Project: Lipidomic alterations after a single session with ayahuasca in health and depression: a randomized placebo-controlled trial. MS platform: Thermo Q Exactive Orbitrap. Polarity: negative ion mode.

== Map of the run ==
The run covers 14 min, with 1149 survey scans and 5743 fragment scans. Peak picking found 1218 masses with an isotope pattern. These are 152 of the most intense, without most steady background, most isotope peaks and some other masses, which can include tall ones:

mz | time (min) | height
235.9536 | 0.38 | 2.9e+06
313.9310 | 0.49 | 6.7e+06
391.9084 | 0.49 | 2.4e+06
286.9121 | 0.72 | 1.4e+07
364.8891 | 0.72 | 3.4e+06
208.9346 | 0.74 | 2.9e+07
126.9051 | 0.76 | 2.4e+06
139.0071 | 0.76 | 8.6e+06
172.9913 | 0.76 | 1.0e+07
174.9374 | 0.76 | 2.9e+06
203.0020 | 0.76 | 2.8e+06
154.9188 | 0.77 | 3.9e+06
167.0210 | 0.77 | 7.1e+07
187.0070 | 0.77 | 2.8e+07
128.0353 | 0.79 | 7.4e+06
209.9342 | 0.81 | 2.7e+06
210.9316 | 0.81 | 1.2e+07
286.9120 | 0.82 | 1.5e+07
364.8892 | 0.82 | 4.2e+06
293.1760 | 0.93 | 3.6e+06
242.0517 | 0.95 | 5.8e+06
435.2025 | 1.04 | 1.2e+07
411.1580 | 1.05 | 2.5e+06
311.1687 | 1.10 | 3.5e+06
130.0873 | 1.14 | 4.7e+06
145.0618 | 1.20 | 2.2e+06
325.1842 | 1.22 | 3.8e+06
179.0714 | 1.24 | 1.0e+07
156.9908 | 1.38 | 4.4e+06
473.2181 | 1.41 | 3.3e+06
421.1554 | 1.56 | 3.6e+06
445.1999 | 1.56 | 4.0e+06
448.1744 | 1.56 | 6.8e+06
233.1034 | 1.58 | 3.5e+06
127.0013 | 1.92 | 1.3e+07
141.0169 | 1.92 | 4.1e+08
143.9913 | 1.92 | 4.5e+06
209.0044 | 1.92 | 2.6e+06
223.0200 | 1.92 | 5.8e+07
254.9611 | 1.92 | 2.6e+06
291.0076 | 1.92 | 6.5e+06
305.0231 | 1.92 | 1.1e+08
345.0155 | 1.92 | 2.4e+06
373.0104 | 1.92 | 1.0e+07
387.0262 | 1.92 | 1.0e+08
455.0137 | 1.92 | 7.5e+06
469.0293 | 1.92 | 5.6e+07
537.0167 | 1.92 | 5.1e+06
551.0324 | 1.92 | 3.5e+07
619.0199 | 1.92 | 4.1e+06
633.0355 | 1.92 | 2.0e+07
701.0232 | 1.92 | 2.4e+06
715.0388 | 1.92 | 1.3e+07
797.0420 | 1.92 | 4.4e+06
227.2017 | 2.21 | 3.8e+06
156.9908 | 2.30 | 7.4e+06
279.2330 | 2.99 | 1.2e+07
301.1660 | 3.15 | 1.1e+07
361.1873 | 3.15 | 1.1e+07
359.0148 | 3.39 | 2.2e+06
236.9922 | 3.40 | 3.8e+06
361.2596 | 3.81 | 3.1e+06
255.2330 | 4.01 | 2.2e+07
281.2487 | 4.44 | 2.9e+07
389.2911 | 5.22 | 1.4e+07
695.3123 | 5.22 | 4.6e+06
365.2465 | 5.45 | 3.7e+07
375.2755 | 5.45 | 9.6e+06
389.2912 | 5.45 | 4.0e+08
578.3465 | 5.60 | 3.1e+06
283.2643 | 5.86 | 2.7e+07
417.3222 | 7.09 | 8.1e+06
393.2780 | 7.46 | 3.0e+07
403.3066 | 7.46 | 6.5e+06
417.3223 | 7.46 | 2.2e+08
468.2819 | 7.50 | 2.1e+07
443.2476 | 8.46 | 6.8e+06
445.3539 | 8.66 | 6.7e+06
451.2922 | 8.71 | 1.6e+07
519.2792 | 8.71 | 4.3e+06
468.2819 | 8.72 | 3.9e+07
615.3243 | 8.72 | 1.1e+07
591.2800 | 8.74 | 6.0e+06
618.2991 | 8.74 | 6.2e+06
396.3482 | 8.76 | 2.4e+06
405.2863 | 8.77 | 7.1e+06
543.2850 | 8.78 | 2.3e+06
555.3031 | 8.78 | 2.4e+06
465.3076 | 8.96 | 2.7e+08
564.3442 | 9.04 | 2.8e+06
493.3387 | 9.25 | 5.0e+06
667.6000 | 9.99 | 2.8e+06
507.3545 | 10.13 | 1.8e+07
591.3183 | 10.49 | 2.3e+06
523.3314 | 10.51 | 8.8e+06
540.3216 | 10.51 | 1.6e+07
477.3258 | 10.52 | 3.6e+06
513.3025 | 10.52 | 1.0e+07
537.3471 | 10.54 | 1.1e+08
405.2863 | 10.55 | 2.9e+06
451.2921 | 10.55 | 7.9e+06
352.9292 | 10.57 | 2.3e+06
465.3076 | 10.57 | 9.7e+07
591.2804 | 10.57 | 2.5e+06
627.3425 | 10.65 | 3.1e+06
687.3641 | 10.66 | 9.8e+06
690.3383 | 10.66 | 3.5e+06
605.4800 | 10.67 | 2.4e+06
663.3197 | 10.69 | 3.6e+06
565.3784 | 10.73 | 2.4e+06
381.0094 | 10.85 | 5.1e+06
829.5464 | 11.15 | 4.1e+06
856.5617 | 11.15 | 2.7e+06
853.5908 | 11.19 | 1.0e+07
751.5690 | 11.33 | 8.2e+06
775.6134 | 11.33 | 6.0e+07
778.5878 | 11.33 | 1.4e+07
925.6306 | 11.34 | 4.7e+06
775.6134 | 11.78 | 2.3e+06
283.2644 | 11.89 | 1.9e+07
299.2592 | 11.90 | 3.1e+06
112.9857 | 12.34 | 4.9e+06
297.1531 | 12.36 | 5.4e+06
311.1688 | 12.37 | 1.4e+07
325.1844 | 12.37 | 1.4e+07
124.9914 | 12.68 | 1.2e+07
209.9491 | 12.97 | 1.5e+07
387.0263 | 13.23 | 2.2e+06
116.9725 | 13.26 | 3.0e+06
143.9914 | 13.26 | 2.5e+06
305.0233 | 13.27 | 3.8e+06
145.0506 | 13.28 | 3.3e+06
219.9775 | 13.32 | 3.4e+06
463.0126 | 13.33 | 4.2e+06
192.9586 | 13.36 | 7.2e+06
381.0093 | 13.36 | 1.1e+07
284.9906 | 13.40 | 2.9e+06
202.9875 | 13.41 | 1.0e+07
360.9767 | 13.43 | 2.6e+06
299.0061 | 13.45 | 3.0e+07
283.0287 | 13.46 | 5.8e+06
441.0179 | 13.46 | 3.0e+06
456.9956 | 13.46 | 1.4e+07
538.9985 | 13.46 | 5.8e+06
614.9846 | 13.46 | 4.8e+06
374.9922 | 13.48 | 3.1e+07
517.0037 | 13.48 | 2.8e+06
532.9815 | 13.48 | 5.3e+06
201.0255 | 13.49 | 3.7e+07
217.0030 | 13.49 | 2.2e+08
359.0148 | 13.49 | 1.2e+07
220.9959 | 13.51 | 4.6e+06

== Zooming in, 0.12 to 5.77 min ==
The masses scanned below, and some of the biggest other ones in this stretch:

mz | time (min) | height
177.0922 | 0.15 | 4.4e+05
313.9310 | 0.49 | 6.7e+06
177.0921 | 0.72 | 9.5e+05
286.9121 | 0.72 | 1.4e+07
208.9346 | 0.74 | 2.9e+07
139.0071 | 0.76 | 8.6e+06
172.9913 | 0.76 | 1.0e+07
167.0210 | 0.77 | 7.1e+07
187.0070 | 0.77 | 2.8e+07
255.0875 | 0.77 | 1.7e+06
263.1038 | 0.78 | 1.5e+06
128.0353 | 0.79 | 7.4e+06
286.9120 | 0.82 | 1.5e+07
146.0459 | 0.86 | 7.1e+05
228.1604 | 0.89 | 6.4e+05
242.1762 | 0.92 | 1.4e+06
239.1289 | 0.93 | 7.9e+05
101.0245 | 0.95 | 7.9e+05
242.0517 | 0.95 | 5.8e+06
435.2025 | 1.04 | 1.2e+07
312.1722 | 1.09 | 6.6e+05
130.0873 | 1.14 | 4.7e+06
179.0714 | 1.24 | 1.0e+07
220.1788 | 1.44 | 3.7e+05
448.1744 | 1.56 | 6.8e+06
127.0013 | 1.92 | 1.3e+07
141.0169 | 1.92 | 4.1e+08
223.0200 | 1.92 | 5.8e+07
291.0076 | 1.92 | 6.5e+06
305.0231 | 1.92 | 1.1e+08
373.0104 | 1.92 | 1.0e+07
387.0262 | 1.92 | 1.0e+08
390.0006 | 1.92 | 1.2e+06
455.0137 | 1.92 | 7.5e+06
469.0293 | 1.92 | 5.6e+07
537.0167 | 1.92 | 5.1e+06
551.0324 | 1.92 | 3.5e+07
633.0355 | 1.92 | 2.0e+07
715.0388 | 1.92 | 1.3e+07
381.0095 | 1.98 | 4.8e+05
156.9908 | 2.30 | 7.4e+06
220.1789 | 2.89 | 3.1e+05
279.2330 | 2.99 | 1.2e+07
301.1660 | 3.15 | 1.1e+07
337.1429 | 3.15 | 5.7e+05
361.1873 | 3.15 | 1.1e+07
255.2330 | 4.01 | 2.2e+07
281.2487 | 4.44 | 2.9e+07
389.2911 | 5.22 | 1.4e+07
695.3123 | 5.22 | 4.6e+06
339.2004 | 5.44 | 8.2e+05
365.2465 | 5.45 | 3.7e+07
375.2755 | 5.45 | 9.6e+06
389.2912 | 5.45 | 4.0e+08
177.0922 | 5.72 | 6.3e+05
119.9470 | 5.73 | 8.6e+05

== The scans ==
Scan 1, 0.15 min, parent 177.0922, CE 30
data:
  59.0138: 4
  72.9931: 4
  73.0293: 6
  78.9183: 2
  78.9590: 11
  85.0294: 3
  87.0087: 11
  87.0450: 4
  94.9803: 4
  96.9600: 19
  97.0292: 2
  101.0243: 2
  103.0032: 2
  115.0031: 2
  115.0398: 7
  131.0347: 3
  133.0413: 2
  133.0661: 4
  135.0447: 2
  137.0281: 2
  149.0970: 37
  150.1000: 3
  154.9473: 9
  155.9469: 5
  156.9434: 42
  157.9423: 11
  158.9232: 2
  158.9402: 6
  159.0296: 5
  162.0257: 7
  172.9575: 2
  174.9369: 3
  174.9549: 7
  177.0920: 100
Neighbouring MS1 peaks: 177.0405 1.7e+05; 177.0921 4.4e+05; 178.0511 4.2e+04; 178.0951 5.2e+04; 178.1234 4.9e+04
Mass differences fit CO to 149.0970. Likely formula C11H14O2 ([M-H]-, ion C11H13O2-).

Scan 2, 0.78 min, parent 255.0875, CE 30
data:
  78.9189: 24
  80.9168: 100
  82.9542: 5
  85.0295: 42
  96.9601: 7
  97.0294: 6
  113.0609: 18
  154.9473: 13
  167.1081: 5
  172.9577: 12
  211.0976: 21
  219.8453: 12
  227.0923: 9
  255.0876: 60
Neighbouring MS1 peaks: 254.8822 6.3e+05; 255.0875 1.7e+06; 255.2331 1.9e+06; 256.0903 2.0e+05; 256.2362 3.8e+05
Small ions: 113.0609 C6H9O2-, 97.0294 C5H5O2-, 85.0295 C4H5O2-. The spectrum may be mixed.

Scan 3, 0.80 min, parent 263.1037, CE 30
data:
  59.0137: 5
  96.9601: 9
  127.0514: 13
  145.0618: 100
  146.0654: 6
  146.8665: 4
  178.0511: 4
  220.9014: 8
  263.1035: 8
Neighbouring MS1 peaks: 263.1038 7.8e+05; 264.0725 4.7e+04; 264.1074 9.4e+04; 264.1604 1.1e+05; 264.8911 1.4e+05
Likely Phenylacetylglutamine, NC(=O)CCC(NC(=O)Cc1ccccc1)C(=O)O (C13H16N2O4, [M-H]-). (p = 0.78). Likely class: Carboxylic acids and derivatives.
Structure candidates for C13H16N2O4 [M-H]-, most likely first: 0.78 Phenylacetylglutamine, NC(=O)CCC(NC(=O)Cc1ccccc1)C(=O)O; 0.22 not listed

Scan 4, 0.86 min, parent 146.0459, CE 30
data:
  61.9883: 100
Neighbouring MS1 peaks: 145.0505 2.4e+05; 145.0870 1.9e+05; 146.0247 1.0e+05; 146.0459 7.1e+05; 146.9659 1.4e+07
Ion formula C5H8NO4-; adduct and structure open. (p = 1.00)

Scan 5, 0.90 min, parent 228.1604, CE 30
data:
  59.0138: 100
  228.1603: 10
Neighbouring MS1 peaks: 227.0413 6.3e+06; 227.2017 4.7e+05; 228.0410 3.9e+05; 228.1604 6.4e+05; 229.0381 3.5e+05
Likely formula C12H23NO3 ([M-H]-, ion C12H22NO3-). (p = 0.88)

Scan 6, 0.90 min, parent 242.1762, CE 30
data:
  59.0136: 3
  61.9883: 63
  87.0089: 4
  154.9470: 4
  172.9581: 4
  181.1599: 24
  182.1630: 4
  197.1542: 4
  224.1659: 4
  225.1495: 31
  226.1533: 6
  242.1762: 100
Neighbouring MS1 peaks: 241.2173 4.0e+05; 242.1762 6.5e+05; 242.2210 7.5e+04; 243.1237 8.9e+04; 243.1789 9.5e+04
Ion formula C13H24NO3-; adduct and structure open. (p = 0.96)

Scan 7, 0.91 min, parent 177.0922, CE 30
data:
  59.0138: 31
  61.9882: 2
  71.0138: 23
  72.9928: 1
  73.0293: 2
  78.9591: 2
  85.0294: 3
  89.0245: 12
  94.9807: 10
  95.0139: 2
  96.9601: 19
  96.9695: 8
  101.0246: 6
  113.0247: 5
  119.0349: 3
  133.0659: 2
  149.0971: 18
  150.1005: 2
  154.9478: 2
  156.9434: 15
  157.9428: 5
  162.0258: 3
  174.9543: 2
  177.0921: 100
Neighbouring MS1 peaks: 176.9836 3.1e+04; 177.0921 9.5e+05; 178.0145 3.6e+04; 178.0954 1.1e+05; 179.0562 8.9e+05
Mass differences fit CO to 149.0971. Likely formula C11H14O2 ([M-H]-, ion C11H13O2-).

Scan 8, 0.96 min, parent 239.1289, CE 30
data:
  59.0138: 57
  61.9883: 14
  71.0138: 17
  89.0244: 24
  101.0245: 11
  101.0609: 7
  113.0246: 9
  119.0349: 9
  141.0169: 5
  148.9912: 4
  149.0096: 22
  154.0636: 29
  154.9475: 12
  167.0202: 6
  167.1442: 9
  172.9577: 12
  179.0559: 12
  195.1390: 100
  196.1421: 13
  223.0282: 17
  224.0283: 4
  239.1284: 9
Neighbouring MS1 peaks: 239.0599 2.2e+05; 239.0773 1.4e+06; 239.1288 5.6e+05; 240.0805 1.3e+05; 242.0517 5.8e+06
Ion formula C13H19O4-; adduct and structure open. (p = 0.98)

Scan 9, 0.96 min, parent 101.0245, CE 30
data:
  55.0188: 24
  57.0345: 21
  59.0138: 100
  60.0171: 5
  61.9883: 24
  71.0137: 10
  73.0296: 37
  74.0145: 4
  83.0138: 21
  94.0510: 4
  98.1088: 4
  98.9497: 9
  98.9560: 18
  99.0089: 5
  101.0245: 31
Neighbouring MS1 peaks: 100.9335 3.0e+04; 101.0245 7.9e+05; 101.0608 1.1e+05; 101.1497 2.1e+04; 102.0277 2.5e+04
Ion formula C4H5O3-; adduct and structure open. (p = 1.00)

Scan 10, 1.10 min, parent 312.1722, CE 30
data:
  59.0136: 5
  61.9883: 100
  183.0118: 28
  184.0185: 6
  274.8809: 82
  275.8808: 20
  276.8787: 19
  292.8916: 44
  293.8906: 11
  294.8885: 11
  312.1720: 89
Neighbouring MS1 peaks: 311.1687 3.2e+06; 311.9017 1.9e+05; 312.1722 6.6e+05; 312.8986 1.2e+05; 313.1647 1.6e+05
Best ion formula, uncertain: C17H27O3S-. What was isolated is the M+1 isotope of that ion.

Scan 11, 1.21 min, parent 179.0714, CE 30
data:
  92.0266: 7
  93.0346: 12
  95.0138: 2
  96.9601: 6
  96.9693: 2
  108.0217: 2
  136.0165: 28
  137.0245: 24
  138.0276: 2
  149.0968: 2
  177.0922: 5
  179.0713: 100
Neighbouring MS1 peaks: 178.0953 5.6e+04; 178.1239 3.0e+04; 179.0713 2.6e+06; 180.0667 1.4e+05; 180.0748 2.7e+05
Putatively Propylparaben (C10H12O3, [M-H]-): O=C(OCCC)c1ccc(O)cc1 Ambiguous: Ethyl 2-methoxybenzoate (CCOC(=O)c1ccccc1OC) fits too. (Benzene and substituted derivatives)

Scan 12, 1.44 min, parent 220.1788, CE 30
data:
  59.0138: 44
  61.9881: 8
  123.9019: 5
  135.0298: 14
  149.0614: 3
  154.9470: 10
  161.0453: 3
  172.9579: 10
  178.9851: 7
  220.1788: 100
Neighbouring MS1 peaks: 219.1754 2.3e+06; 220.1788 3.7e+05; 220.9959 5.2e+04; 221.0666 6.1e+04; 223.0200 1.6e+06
Unknown.

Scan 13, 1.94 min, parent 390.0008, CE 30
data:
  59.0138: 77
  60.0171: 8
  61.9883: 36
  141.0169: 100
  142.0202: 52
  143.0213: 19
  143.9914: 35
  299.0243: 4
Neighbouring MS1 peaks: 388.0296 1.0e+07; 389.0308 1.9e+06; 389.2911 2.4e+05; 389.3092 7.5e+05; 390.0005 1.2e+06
Likely salt cluster ion: C8H12NO11Na4-. (p = 0.96) The spectrum may be mixed.

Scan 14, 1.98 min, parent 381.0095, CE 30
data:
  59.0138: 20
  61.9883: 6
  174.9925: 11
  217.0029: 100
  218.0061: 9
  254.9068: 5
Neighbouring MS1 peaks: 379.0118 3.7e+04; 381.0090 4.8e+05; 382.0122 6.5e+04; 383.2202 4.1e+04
Small ions: 59.0138 C2H3O2-. Formula candidates: C10H14N4O6PS2- 0.08.

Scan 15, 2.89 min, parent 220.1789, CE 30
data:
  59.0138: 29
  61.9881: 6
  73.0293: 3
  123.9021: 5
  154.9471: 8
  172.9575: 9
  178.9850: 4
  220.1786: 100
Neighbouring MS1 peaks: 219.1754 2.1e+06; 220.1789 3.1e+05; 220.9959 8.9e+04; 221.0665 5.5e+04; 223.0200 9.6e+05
No confident match or formula.

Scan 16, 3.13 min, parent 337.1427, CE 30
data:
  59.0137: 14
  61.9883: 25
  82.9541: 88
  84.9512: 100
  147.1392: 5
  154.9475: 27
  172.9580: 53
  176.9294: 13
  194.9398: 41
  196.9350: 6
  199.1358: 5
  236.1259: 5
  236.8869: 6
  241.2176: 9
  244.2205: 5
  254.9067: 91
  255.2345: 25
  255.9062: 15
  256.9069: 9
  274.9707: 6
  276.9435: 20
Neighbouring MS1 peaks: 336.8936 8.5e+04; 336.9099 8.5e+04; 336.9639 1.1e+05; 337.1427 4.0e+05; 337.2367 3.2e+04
Small ions: 147.1392 C8H19O2-, 59.0137 C2H3O2-.

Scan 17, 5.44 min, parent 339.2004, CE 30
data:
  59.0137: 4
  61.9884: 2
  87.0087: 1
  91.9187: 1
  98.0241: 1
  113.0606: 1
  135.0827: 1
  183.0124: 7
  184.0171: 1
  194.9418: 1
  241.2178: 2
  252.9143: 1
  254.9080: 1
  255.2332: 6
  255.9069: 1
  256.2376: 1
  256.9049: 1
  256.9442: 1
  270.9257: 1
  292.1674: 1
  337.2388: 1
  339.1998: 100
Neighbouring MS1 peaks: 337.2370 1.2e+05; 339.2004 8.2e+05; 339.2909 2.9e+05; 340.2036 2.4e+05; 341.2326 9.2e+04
Best ion formula, uncertain: C19H31O3S-.

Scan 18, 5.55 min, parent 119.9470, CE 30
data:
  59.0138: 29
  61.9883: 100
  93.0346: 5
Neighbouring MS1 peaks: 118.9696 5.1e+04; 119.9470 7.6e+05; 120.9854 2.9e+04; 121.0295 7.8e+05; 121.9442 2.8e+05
Unassigned.

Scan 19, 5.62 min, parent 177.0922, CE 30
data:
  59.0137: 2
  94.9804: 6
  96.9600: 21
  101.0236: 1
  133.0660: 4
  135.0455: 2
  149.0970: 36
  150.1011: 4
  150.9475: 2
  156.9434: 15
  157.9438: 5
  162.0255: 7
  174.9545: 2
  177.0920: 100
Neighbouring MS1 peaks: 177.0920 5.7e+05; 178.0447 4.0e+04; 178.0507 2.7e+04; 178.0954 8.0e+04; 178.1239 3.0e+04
Mass differences fit CO to 149.0970. Likely formula C11H14O2 ([M-H]-, ion C11H13O2-).

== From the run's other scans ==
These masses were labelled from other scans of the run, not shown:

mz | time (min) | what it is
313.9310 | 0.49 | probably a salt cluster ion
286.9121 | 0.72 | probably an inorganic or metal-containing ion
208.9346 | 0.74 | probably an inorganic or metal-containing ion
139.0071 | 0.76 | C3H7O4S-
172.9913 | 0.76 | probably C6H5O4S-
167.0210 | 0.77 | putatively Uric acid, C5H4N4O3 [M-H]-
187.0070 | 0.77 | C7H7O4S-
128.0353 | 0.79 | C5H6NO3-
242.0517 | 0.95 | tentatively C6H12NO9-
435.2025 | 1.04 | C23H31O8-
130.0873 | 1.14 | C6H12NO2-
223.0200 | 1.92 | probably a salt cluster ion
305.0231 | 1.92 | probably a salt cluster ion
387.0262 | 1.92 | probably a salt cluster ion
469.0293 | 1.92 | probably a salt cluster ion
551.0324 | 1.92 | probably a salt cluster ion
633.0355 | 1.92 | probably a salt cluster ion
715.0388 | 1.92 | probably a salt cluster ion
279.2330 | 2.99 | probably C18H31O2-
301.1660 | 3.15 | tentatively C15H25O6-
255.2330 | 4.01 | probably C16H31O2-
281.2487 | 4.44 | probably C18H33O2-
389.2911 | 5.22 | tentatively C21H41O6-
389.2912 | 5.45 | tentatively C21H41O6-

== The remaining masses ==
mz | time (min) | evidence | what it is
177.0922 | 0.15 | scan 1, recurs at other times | probably C11H14O2 [M-H]- (perhaps background, or a peak's tail)
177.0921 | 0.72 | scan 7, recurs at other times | probably C11H14O2 [M-H]- (perhaps background, or a peak's tail)
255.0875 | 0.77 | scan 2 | unknown
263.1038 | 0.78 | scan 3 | likely Phenylacetylglutamine, C13H16N2O4 [M-H]-
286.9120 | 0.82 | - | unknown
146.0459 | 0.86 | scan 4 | C5H8NO4-
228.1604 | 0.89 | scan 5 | probably C12H23NO3 [M-H]-
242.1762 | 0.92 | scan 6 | C13H24NO3-
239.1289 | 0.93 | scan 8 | C13H19O4-
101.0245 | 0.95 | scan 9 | C4H5O3-
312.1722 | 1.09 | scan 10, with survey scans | probably an isotope peak of 311.1687
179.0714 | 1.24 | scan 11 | putatively Propylparaben or an isomer, C10H12O3 [M-H]-
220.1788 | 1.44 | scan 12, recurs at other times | unknown (perhaps background, or a peak's tail)
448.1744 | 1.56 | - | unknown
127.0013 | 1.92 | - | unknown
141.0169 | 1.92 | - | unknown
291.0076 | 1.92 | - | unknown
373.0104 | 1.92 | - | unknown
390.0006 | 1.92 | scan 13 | probably a salt cluster ion
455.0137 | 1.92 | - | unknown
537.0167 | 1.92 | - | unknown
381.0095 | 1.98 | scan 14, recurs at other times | unknown (perhaps background, or a peak's tail)
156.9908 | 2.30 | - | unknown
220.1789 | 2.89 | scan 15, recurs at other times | unknown (perhaps background, or a peak's tail)
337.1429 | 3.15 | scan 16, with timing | probably [M+Cl]- of the molecule that gives 301.1660 (tentatively C15H26O6)
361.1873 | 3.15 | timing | probably [M+CH3COO]- of the molecule that gives 301.1660 (tentatively C15H26O6)
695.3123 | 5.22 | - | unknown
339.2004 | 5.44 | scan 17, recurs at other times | tentatively C19H31O3S- (perhaps background, or a peak's tail)
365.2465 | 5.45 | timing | probably [M+Cl]- of the molecule that gives 389.2912 (tentatively C19H38O4)
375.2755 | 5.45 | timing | probably [M+HCOO]- of the molecule that gives 389.2912 (tentatively C19H38O4)
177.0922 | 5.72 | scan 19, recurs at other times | probably C11H14O2 [M-H]- (perhaps background, or a peak's tail)
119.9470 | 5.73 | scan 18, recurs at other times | unknown (perhaps background, or a peak's tail)

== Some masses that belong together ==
- At 3.15 min, 3 masses probably come from one molecule, C15H26O6: 301.1660 [M-H]-, 361.1873 [M+CH3COO]- and 337.1429 [M+Cl]-.
- At 5.45 min, 3 masses probably come from one molecule, C19H38O4: 389.2912 [M+CH3COO]-, 375.2755 [M+HCOO]- and 365.2465 [M+Cl]-.